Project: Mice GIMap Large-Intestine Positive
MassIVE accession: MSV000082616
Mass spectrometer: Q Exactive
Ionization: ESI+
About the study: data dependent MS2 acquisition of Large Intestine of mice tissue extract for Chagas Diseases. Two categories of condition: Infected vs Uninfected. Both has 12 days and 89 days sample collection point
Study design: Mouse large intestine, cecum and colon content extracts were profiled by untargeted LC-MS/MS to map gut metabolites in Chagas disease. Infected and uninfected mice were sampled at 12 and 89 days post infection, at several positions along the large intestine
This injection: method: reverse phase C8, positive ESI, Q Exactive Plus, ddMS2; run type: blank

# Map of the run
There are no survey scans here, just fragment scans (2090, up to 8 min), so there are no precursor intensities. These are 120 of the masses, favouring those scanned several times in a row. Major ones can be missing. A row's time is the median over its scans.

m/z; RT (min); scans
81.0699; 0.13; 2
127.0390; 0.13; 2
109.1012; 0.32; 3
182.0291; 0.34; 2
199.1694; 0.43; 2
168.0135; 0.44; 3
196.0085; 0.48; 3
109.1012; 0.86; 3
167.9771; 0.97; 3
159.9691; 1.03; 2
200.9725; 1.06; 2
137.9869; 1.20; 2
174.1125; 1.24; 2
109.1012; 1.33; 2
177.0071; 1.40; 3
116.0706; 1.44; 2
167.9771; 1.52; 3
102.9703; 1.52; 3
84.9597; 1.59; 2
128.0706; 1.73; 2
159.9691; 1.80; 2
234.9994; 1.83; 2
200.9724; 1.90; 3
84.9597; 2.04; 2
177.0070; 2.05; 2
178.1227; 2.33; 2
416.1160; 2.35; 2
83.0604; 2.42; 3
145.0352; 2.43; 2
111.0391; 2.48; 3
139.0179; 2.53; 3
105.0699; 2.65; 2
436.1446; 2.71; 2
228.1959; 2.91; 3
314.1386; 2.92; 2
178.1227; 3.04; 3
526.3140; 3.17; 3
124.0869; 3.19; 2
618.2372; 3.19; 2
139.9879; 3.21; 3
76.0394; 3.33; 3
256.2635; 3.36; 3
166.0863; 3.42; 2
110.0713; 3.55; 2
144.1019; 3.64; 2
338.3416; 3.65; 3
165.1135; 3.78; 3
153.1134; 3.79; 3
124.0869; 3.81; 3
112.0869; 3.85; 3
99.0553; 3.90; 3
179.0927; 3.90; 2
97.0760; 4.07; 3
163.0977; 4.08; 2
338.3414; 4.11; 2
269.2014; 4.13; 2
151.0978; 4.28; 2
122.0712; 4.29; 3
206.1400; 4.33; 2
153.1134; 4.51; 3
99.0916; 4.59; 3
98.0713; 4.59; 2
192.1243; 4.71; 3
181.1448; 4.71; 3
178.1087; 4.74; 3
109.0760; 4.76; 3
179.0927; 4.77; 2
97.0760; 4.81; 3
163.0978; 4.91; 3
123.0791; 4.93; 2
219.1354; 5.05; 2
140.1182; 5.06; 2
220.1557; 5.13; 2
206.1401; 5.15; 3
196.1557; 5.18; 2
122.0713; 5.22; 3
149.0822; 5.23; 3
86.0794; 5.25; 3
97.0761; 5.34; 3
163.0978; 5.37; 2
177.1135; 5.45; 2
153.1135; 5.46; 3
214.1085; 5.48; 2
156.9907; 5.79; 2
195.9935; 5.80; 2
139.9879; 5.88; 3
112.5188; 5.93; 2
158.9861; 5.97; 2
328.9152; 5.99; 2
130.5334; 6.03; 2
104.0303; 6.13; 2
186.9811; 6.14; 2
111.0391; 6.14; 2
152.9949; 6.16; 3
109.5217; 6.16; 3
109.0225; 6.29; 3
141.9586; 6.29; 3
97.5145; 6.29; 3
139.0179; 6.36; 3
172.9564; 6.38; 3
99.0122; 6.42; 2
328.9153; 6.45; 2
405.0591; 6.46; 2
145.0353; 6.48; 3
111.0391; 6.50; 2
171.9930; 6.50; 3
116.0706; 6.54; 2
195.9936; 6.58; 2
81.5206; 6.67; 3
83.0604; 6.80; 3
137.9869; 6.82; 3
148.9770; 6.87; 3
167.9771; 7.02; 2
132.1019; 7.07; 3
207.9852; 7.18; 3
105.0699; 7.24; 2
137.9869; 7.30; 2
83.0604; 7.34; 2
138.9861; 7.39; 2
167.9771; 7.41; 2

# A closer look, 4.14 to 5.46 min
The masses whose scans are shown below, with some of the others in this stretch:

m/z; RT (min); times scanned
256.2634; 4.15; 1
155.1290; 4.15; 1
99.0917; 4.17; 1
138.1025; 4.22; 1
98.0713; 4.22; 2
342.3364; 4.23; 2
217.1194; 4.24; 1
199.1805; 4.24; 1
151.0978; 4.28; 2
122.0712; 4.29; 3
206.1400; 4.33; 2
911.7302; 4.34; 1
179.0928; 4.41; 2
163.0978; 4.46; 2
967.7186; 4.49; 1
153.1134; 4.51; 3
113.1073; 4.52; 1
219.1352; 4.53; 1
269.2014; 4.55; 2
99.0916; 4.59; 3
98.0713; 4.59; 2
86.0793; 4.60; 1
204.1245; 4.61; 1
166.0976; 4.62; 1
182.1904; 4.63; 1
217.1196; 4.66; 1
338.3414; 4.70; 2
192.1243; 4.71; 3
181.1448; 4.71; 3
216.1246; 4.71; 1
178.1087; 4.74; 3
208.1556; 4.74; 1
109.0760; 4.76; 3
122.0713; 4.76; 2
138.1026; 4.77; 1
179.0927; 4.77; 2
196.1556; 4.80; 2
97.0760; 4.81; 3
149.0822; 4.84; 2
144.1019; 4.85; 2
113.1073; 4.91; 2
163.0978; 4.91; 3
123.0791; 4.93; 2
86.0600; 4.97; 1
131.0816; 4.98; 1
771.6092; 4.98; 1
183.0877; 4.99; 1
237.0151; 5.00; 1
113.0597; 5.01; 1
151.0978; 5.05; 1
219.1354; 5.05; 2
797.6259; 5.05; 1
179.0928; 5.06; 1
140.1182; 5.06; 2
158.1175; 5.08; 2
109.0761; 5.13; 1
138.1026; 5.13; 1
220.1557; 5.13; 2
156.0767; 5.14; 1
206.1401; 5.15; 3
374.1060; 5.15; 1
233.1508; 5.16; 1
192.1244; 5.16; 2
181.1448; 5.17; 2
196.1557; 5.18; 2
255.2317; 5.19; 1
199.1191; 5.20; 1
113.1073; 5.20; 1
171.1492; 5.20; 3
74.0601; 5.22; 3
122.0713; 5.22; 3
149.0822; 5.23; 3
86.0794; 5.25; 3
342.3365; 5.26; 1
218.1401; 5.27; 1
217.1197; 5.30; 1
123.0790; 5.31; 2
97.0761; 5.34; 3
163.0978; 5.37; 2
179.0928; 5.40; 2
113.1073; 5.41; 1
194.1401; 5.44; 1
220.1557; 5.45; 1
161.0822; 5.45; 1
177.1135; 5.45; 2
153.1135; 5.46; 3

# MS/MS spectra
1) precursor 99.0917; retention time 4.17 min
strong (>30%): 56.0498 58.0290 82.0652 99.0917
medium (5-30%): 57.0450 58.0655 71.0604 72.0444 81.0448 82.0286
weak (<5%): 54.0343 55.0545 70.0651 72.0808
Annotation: Composition C5H11N2+; not identified further.
Peaks:
- 54.0343 C3H4N+ loss of C2H7N
- 56.0498 C3H6N+ loss of C2H5N
- 57.0450 C2H5N2+ loss of C3H6
- 58.0655 C3H8N+ loss of C2H3N
- 70.0651 C4H8N+ loss of CH3N
- 71.0604 C3H7N2+ loss of C2H4
- 82.0652 C5H8N+ loss of NH3
- 99.0917 precursor

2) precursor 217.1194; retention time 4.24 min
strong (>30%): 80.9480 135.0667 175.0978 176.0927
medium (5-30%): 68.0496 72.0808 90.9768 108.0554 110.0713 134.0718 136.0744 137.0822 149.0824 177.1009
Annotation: Small ions: 149.0824 C7H9N4+, 137.0822 C6H9N4+, 135.0667 C6H7N4+, 134.0718 C7H8N3+, 110.0713 C5H8N3+, 108.0554 C5H6N3+, 72.0808 C4H10N+, 68.0496 C4H6N+.

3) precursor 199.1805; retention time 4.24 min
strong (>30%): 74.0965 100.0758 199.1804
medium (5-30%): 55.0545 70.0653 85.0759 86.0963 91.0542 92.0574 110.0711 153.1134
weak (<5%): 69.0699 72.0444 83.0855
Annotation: Ion C11H23N2O+, likely [M+H]+ of C11H22N2O; structure open. Likely class: Organic carbonic acids and derivatives.
Peaks:
- 55.0545 C4H7+
- 70.0653 C4H8N+
- 72.0444 C3H6NO+
- 74.0965 C4H12N+
- 83.0855 C6H11+
- 85.0759 C4H9N2+
- 86.0963 C5H12N+
- 91.0542 C7H7+
- 100.0758 C5H10NO+ loss of C6H13N
- 199.1804 precursor
Ranked candidates for C11H22N2O [M+H]+:
- 3-cyclohexyl-1,1-diethylurea, CCN(CC)C(=O)NC1CCCCC1 (0.39)
- 3-(cyclopentylmethyl)-1,1-diethylurea, CCN(CC)C(=O)NCC1CCCC1 (0.03)
- none of these (0.58)

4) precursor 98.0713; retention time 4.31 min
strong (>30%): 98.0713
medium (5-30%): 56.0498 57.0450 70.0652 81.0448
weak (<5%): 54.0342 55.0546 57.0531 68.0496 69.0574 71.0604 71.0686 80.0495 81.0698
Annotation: Composition C4H8N3+; not identified further.
Peaks:
- 54.0342 C3H4N+ loss of CH4N2
- 56.0498 C3H6N+ loss of CH2N2
- 57.0450 C2H5N2+ loss of C2H3N
- 71.0604 C3H7N2+ loss of HCN
- 81.0448 C4H5N2+ loss of NH3
- 98.0713 precursor

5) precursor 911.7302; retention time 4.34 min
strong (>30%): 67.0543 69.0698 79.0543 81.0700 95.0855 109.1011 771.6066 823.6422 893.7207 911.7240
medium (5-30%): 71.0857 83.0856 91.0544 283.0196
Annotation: Neutral losses: H2O to 893.7207. Small ions: 109.1011 C8H13+, 95.0855 C7H11+, 91.0544 C7H7+, 83.0856 C6H11+, 81.0700 C6H9+, 79.0543 C6H7+, 71.0857 C5H11+, 69.0698 C5H9+, 67.0543 C5H7+.

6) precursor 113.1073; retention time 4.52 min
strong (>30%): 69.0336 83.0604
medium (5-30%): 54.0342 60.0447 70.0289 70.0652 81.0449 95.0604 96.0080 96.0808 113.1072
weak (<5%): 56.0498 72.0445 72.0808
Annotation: Ion C6H13N2+, likely [M+H]+ of C6H12N2; structure open.
Peaks:
- 54.0342 C3H4N+ loss of C3H9N
- 70.0652 C4H8N+ loss of C2H5N
- 83.0604 C4H7N2+ loss of C2H6
- 96.0808 C6H10N+ loss of NH3
- 113.1072 precursor

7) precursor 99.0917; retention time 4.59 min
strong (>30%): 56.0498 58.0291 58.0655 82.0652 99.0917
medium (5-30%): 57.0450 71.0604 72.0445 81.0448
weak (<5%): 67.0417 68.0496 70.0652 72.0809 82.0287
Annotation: Composition C5H11N2+; not identified further.
Peaks:
- 56.0498 C3H6N+ loss of C2H5N
- 57.0450 C2H5N2+ loss of C3H6
- 58.0655 C3H8N+ loss of C2H3N
- 70.0652 C4H8N+ loss of CH3N
- 71.0604 C3H7N2+ loss of C2H4
- 72.0809 C4H10N+ loss of HCN
- 82.0652 C5H8N+ loss of NH3
- 99.0917 precursor

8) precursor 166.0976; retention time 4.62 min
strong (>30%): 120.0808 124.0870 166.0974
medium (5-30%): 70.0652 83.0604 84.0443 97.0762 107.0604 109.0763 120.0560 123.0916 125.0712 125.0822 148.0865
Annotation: Composition C8H12N3O+; not identified further.
Peaks:
- 70.0652 C4H8N+ loss of C4H4N2O
- 83.0604 C4H7N2+ loss of C4H5NO
- 84.0443 C4H6NO+ loss of C4H6N2
- 97.0762 C5H9N2+ loss of C3H3NO
- 107.0604 C6H7N2+ loss of C2H5NO
- 109.0763 C6H9N2+ loss of C2H3NO
- 120.0560 C6H6N3+ loss of C2H6O
- 123.0916 C7H11N2+ loss of HNCO
- 124.0870 C6H10N3+ loss of C2H2O
- 125.0712 C6H9N2O+ loss of C2H3N
- 148.0865 C8H10N3+ loss of H2O
- 166.0974 precursor

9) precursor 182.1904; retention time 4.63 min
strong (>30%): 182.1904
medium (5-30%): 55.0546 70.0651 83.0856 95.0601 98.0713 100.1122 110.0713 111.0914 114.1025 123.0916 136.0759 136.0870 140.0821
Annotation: Composition C12H24N+; not identified further.

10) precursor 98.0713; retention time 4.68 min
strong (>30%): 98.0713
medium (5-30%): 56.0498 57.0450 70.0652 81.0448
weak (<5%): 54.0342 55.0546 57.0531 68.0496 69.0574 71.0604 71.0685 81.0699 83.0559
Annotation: Composition C4H8N3+; not identified further.
Peaks:
- 54.0342 C3H4N+ loss of CH4N2
- 56.0498 C3H6N+ loss of CH2N2
- 57.0450 C2H5N2+ loss of C2H3N
- 71.0604 C3H7N2+ loss of HCN
- 81.0448 C4H5N2+ loss of NH3
- 98.0713 precursor

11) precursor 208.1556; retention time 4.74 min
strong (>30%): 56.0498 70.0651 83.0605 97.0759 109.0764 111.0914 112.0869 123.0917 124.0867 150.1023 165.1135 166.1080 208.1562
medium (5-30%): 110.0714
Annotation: Composition C10H18N5+; not identified further.
Peaks:
- 56.0498 C3H6N+
- 70.0651 C4H8N+
- 83.0605 C4H7N2+
- 97.0759 C5H9N2+
- 109.0764 C6H9N2+ loss of C4H9N3
- 110.0714 C5H8N3+ loss of C5H10N2
- 111.0914 C6H11N2+ loss of C4H7N3
- 112.0869 C5H10N3+ loss of C5H8N2
- 123.0917 C7H11N2+ loss of C3H7N3
- 124.0867 C6H10N3+ loss of C4H8N2
- 150.1023 C8H12N3+ loss of C2H6N2
- 165.1135 C8H13N4+ loss of C2H5N
- 166.1080 C7H12N5+ loss of C3H6
- 208.1562 precursor

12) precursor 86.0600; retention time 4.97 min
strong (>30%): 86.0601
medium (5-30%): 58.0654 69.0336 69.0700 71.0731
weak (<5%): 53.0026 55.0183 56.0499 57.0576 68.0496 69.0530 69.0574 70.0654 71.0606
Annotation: Ion C4H8NO+, likely [M+H]+ of C4H7NO; structure open.
Peaks:
- 55.0183 C3H3O+ loss of CH5N
- 56.0499 C3H6N+ loss of CH2O
- 58.0654 C3H8N+ loss of CO
- 68.0496 C4H6N+ loss of H2O
- 69.0336 C4H5O+ loss of NH3
- 86.0601 precursor

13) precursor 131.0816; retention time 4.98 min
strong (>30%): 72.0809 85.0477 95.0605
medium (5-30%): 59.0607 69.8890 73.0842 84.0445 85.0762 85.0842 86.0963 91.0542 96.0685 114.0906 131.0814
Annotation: Ion C5H11N2O2+, likely [M+H]+ of C5H10N2O2; structure open.
Peaks:
- 59.0607 C2H7N2+ loss of C3H4O2
- 72.0809 C4H10N+ loss of CHNO2
- 84.0445 C4H6NO+ loss of CH5NO
- 85.0762 C4H9N2+ loss of CH2O2
- 95.0605 C5H7N2+ loss of 2 H2O
- 131.0814 precursor

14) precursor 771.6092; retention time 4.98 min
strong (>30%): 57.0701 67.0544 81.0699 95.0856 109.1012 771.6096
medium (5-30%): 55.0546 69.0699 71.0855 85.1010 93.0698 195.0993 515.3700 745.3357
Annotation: Ion formula probably C46H84NaO7+.
Peaks:
- 55.0546 C4H7+
- 57.0701 C4H9+
- 67.0544 C5H7+
- 69.0699 C5H9+
- 71.0855 C5H11+
- 81.0699 C6H9+
- 85.1010 C6H13+
- 93.0698 C7H9+
- 95.0856 C7H11+
- 109.1012 C8H13+
- 195.0993 C9H16NaO3+
- 515.3700 C30H52NaO5+
- 771.6096 precursor

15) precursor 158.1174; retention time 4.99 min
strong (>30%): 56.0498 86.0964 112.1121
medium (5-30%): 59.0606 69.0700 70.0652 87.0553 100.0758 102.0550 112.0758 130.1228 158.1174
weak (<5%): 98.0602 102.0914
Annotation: Ion C8H16NO2+, likely [M+H]+ of C8H15NO2; structure open. Likely class: Carboxylic acids and derivatives.
Peaks:
- 56.0498 C3H6N+
- 69.0700 C5H9+ loss of C3H7NO2
- 70.0652 C4H8N+ loss of C4H8O2
- 86.0964 C5H12N+ loss of C3H4O2
- 100.0758 C5H10NO+ loss of C3H6O
- 102.0550 C4H8NO2+ loss of C4H8
- 112.0758 C6H10NO+ loss of C2H6O
- 112.1121 C7H14N+ loss of CH2O2
- 130.1228 C7H16NO+ loss of CO
- 158.1174 precursor
Ranked candidates for C8H15NO2 [M+H]+:
- 2-(ethenylamino)-4-methylpentanoic acid, C=CNC(CC(C)C)C(=O)O (0.13)
- 2-methyl-4-(2-methylpropyl)-1,3-oxazolidin-5-one, CC(C)CC1NC(C)OC1=O (0.04)
- none of these (0.83)

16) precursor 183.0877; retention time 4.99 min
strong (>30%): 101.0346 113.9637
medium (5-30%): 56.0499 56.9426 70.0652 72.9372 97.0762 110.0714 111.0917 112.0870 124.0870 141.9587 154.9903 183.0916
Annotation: Ion formula probably C7H11N4O2+. This spectrum alone may not be enough to confirm it.

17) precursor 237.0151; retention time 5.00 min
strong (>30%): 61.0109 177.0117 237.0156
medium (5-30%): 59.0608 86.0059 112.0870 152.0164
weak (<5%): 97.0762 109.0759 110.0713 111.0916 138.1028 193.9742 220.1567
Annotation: [M+H]+ of C10H8N2OS2; best candidate, uncertain: 2-(4,5-dihydro-1,3-thiazol-2-yl)-1,3-benzothiazol-6-ol, Oc1ccc2nc(C3=NCCS3)sc2c1. Likely class: Benzothiazoles.
Peaks:
- 61.0109 C2H5S+
- 86.0059 C3H4NS+
- 152.0164 C7H6NOS+ loss of C3H3NS
- 177.0117 C8H5N2OS+ loss of C2H4S
- 237.0156 precursor
Ranked candidates for C10H8N2OS2 [M+H]+:
- 2-(4,5-dihydro-1,3-thiazol-2-yl)-1,3-benzothiazol-6-ol, Oc1ccc2nc(C3=NCCS3)sc2c1 (0.52)
- none of these (0.48)

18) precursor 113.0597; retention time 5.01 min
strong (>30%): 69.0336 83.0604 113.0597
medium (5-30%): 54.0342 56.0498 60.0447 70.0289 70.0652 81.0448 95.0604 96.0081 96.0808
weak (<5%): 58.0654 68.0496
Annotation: Small ions: 83.0604 C4H7N2+, 81.0448 C4H5N2+, 70.0289 C3H4NO+, 69.0336 C4H5O+, 56.0498 C3H6N+, 54.0342 C3H4N+.

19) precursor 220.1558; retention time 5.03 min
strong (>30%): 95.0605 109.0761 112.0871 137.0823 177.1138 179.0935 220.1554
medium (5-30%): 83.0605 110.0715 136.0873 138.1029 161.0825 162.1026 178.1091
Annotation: Ion formula probably C11H18N5+.
Peaks:
- 83.0605 C4H7N2+
- 95.0605 C5H7N2+
- 109.0761 C6H9N2+
- 110.0715 C5H8N3+
- 112.0871 C5H10N3+
- 136.0873 C7H10N3+ loss of C4H8N2
- 137.0823 C6H9N4+ loss of C5H9N
- 138.1029 C7H12N3+ loss of C4H6N2
- 161.0825 C8H9N4+ loss of C3H9N
- 162.1026 C9H12N3+ loss of C2H6N2
- 178.1091 C8H12N5+ loss of C3H6
- 220.1554 precursor

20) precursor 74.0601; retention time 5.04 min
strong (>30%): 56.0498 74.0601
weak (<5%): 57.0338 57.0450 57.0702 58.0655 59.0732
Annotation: Ion C3H8NO+, likely [M+H]+ of C3H7NO; structure open.
Peaks:
- 56.0498 C3H6N+ loss of H2O
- 57.0338 C3H5O+ loss of NH3
- 74.0601 precursor
Ranked candidates for C3H7NO [M+H]+:
- Aminoacetone, CC(=O)CN (0.42)
- Acetone oxime, CC(C)=NO (0.06)
- N-Methylacetamide, CNC(C)=O (0.03)
- 3-Aminopropanal, NCCC=O (0.03)
- none of these (0.46)

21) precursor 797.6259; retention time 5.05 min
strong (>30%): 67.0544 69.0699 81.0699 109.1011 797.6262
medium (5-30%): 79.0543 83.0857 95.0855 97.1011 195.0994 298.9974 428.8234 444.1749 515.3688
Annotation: Ion formula probably C48H86NaO7+. Likely class: Glycerolipids.
Peaks:
- 67.0544 C5H7+
- 69.0699 C5H9+
- 79.0543 C6H7+
- 81.0699 C6H9+
- 83.0857 C6H11+
- 95.0855 C7H11+
- 97.1011 C7H13+
- 109.1011 C8H13+
- 195.0994 C9H16NaO3+
- 797.6262 precursor

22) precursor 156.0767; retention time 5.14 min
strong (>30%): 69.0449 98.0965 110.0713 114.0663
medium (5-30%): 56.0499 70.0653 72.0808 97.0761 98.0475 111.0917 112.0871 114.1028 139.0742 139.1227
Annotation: [M+H]+ of C6H9N3O2, probably histidine, NC(Cc1c[nH]cn1)C(=O)O.
Peaks:
- 56.0499 C3H6N+
- 69.0449 C3H5N2+ loss of C3H5NO2
- 70.0653 C4H8N+ loss of C2H2N2O2
- 72.0808 C4H10N+ loss of C2N2O2
- 97.0761 C5H9N2+ loss of CHNO2
- 110.0713 C5H8N3+ histidine immonium
- 112.0871 C5H10N3+ loss of CO2
- 114.0663 C4H8N3O+ loss of C2H2O
- 139.0742 C6H9N3O+•
Ranked candidates for C6H9N3O2 [M+H]+:
- histidine, NC(Cc1c[nH]cn1)C(=O)O (0.71)
- none of these (0.29)

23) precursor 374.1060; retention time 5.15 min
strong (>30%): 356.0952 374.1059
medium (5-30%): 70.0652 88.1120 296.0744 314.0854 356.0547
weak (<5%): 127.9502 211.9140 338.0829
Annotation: Ion C13H21NNaO10+, likely [M+Na]+ of C13H21NO10; structure open. Likely class: Organooxygen compounds.
Peaks:
- 70.0652 C4H8N+
- 88.1120 C5H14N+
- 296.0744 C11H15NNaO7+ loss of C2H6O3
- 314.0854 C11H17NNaO8+ loss of C2H4O2
- 356.0952 C13H19NNaO9+ loss of H2O
- 374.1059 precursor
Ranked candidates for C13H21NO10 [M+Na]+:
- N-Acetyl-9-O-acetylneuraminic acid, CC(=O)NC1C(O)CC(O)(C(=O)O)OC1C(O)C(O)COC(C)=O (0.21)
- CC(=O)NC1C(OC(C)=O)CC(O)(C(=O)O)OC1C(O)C(O)CO (0.18)
- 7-O-Acetyl-N-acetylneuraminic acid, CC(=O)NC1C(O)CC(O)(C(=O)O)OC1C(OC(C)=O)C(O)CO (0.11)
- CC(=O)N(C(C)=O)C1C(O)CC(O)(C(=O)O)OC1C(O)C(O)CO (0.04)
- none of these (0.46)

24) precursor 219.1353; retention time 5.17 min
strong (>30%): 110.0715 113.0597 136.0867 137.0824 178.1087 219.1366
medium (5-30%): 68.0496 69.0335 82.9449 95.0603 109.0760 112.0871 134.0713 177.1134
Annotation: Ion formula probably C10H15N6+.
Peaks:
- 68.0496 C4H6N+
- 95.0603 C5H7N2+
- 109.0760 C6H9N2+
- 110.0715 C5H8N3+
- 112.0871 C5H10N3+
- 134.0713 C7H8N3+ loss of C3H7N3
- 136.0867 C7H10N3+ loss of C3H5N3
- 137.0824 C6H9N4+ loss of C4H6N2
- 178.1087 C8H12N5+ loss of C2H3N
- 219.1366 precursor

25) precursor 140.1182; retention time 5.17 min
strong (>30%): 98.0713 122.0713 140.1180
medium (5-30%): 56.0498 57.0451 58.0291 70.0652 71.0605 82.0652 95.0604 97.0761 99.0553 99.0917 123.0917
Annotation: Composition C7H14N3+; not identified further.
Peaks:
- 56.0498 C3H6N+ loss of C4H8N2
- 57.0451 C2H5N2+ loss of C5H9N
- 70.0652 C4H8N+ loss of C3H6N2
- 71.0605 C3H7N2+ loss of C4H7N
- 82.0652 C5H8N+ loss of C2H6N2
- 95.0604 C5H7N2+ loss of C2H7N
- 97.0761 C5H9N2+ loss of C2H5N
- 98.0713 C4H8N3+ loss of C3H6
- 99.0917 C5H11N2+ loss of C2H3N
- 123.0917 C7H11N2+ loss of NH3
- 140.1180 precursor

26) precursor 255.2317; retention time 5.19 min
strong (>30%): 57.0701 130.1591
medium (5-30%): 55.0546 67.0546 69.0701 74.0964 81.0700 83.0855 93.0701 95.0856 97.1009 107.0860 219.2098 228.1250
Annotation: Composition C16H31O2+; not identified further. This scan alone may not settle the call.
Peaks:
- 55.0546 C4H7+
- 57.0701 C4H9+
- 67.0546 C5H7+
- 69.0701 C5H9+
- 81.0700 C6H9+
- 83.0855 C6H11+
- 93.0701 C7H9+
- 95.0856 C7H11+
- 97.1009 C7H13+
- 107.0860 C8H11+

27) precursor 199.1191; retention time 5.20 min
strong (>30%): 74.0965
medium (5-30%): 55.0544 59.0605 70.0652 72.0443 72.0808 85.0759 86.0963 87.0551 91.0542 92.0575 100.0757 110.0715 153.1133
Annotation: Composition C8H15N4O2+; not identified further.
Peaks:
- 55.0544 C4H7+
- 59.0605 C2H7N2+
- 70.0652 C4H8N+
- 72.0443 C3H6NO+
- 72.0808 C4H10N+
- 74.0965 C4H12N+
- 85.0759 C4H9N2+
- 86.0963 C5H12N+
- 87.0551 C3H7N2O+
- 100.0757 C5H10NO+ loss of C3H5N3O
- 110.0715 C5H8N3+ loss of C3H7NO2
- 153.1133 C7H13N4+ loss of CH2O2

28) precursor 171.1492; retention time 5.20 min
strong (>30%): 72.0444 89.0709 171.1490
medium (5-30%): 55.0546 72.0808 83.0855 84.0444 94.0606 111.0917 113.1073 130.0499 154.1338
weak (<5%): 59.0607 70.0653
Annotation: Ion C9H19N2O+, likely [M+H]+ of C9H18N2O; structure open.
Peaks:
- 55.0546 C4H7+
- 70.0653 C4H8N+
- 72.0444 C3H6NO+ loss of C6H13N
- 72.0808 C4H10N+ loss of C5H9NO
- 83.0855 C6H11+ loss of C3H8N2O
- 84.0444 C4H6NO+ loss of C5H13N
- 89.0709 C3H9N2O+ loss of C6H10
- 111.0917 C6H11N2+ loss of C3H8O
- 113.1073 C6H13N2+ loss of C3H6O
- 171.1490 precursor
Ranked candidates for C9H18N2O [M+H]+:
- 3-Cyclohexyl-1,1-dimethylurea, CN(C)C(=O)NC1CCCCC1 (0.27)
- none of these (0.73)

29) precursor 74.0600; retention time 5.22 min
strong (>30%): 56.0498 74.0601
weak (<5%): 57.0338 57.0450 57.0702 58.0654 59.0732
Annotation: Ion C3H8NO+, likely [M+H]+ of C3H7NO; structure open.
Peaks:
- 56.0498 C3H6N+ loss of H2O
- 57.0338 C3H5O+ loss of NH3
- 74.0601 precursor
Ranked candidates for C3H7NO [M+H]+:
- Aminoacetone, CC(=O)CN (0.42)
- Acetone oxime, CC(C)=NO (0.06)
- N-Methylacetamide, CNC(C)=O (0.03)
- 3-Aminopropanal, NCCC=O (0.03)
- none of these (0.46)

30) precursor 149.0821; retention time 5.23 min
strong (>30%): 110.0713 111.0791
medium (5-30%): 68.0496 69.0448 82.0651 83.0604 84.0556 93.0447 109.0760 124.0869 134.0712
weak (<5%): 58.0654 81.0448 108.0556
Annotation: Ion formula probably C7H9N4+.

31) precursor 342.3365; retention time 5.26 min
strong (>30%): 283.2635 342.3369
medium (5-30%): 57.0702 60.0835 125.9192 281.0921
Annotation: [M]+ of C21H44NO2; a weak lead is hexadecanoylcholine, CCCCCCCCCCCCCCCC(=O)OCC[N+](C)(C)C or something close to it. Likely class: Organonitrogen compounds.
Peaks:
- 57.0702 C4H9+
- 283.2635 C18H35O2+ loss of C3H9N
- 342.3369 precursor

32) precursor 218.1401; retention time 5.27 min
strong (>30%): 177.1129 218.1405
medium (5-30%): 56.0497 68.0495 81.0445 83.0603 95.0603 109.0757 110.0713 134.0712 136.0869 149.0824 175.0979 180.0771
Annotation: Composition C11H16N5+; not identified further. This scan alone may not settle the call.
Peaks:
- 56.0497 C3H6N+
- 68.0495 C4H6N+
- 81.0445 C4H5N2+
- 83.0603 C4H7N2+
- 95.0603 C5H7N2+
- 109.0757 C6H9N2+
- 110.0713 C5H8N3+
- 134.0712 C7H8N3+ loss of C4H8N2
- 136.0869 C7H10N3+ loss of C4H6N2
- 149.0824 C7H9N4+ loss of C4H7N
- 175.0979 C9H11N4+ loss of C2H5N
- 218.1405 precursor

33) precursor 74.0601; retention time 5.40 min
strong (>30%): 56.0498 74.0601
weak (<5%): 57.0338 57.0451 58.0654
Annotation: Ion C3H8NO+, likely [M+H]+ of C3H7NO; structure open.
Peaks:
- 56.0498 C3H6N+ loss of H2O
- 57.0338 C3H5O+ loss of NH3
- 74.0601 precursor
Ranked candidates for C3H7NO [M+H]+:
- Aminoacetone, CC(=O)CN (0.42)
- Acetone oxime, CC(C)=NO (0.06)
- N-Methylacetamide, CNC(C)=O (0.03)
- 3-Aminopropanal, NCCC=O (0.03)
- none of these (0.46)

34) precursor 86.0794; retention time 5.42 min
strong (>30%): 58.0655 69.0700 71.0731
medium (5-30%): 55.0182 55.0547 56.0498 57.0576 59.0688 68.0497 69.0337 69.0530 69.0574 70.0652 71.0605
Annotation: Ion C4H9N2+, likely [M+H]+ of C4H8N2; structure open. The selected precursor is its M+1 isotope peak.

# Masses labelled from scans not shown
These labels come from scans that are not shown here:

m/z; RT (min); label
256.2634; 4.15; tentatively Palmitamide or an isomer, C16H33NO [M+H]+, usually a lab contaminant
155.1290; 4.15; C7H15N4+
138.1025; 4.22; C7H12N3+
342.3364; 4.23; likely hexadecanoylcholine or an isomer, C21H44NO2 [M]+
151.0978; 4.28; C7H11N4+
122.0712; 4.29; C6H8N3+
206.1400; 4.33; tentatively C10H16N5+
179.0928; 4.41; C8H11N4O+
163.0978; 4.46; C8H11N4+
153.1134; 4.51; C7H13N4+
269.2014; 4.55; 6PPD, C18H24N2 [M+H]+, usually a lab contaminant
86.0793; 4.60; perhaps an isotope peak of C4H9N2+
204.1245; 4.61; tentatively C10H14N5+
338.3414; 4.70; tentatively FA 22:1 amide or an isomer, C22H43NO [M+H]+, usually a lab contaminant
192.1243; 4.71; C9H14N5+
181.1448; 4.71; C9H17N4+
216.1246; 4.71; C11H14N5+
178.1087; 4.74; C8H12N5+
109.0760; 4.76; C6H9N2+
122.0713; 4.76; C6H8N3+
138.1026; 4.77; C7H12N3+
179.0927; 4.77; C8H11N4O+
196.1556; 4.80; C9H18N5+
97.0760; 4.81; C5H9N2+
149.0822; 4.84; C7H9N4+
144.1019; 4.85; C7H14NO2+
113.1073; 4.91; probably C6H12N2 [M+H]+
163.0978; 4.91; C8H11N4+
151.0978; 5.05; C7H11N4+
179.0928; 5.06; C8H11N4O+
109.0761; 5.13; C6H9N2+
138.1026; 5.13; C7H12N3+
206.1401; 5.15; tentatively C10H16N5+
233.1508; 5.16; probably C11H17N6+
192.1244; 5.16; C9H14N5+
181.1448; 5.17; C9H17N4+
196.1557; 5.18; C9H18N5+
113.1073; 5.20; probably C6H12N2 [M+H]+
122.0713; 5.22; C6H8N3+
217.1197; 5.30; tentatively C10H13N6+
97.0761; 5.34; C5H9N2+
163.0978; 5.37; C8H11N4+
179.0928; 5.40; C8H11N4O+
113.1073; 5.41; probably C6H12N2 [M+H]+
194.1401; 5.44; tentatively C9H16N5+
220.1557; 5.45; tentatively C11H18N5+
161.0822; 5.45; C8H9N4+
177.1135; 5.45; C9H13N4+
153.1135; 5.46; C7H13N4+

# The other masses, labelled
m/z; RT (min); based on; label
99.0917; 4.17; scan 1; C5H11N2+
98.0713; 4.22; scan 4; C4H8N3+
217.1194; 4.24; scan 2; not assigned
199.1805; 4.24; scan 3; probably C11H22N2O [M+H]+
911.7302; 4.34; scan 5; not assigned
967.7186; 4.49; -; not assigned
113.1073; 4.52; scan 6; probably C6H12N2 [M+H]+
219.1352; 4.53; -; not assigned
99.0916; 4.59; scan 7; C5H11N2+
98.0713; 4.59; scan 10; C4H8N3+
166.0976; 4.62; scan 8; C8H12N3O+
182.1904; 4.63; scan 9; probably C12H24N+
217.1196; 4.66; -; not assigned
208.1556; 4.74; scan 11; C10H18N5+
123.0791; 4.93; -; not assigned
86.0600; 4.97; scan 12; probably C4H7NO [M+H]+
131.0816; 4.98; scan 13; probably C5H10N2O2 [M+H]+
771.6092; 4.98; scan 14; tentatively C46H84NaO7+
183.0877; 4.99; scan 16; tentatively C7H11N4O2+
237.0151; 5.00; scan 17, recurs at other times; tentatively 2-(4,5-dihydro-1,3-thiazol-2-yl)-1,3-benzothiazol-6-ol, C10H8N2OS2 [M+H]+ (perhaps background, or a peak's tail)
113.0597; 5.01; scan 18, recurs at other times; not assigned (perhaps background, or a peak's tail)
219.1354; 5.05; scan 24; tentatively C10H15N6+
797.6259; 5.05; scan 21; tentatively C48H86NaO7+
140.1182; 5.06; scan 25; C7H14N3+
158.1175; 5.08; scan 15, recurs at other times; probably C8H15NO2 [M+H]+ (perhaps background, or a peak's tail)
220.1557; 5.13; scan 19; tentatively C11H18N5+
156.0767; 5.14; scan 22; likely histidine, C6H9N3O2 [M+H]+
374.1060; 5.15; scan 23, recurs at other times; probably C13H21NO10 [M+Na]+ (perhaps background, or a peak's tail)
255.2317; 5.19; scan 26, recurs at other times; probably C16H31O2+ (perhaps background, or a peak's tail)
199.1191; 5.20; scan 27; C8H15N4O2+
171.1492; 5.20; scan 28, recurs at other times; probably C9H18N2O [M+H]+ (perhaps background, or a peak's tail)
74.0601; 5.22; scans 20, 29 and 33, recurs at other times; probably C3H7NO [M+H]+ (perhaps background, or a peak's tail)
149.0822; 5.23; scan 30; tentatively C7H9N4+
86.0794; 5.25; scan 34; perhaps an isotope peak of C4H9N2+
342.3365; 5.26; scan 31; tentatively hexadecanoylcholine or an isomer, C21H44NO2 [M]+
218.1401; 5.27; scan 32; probably C11H16N5+
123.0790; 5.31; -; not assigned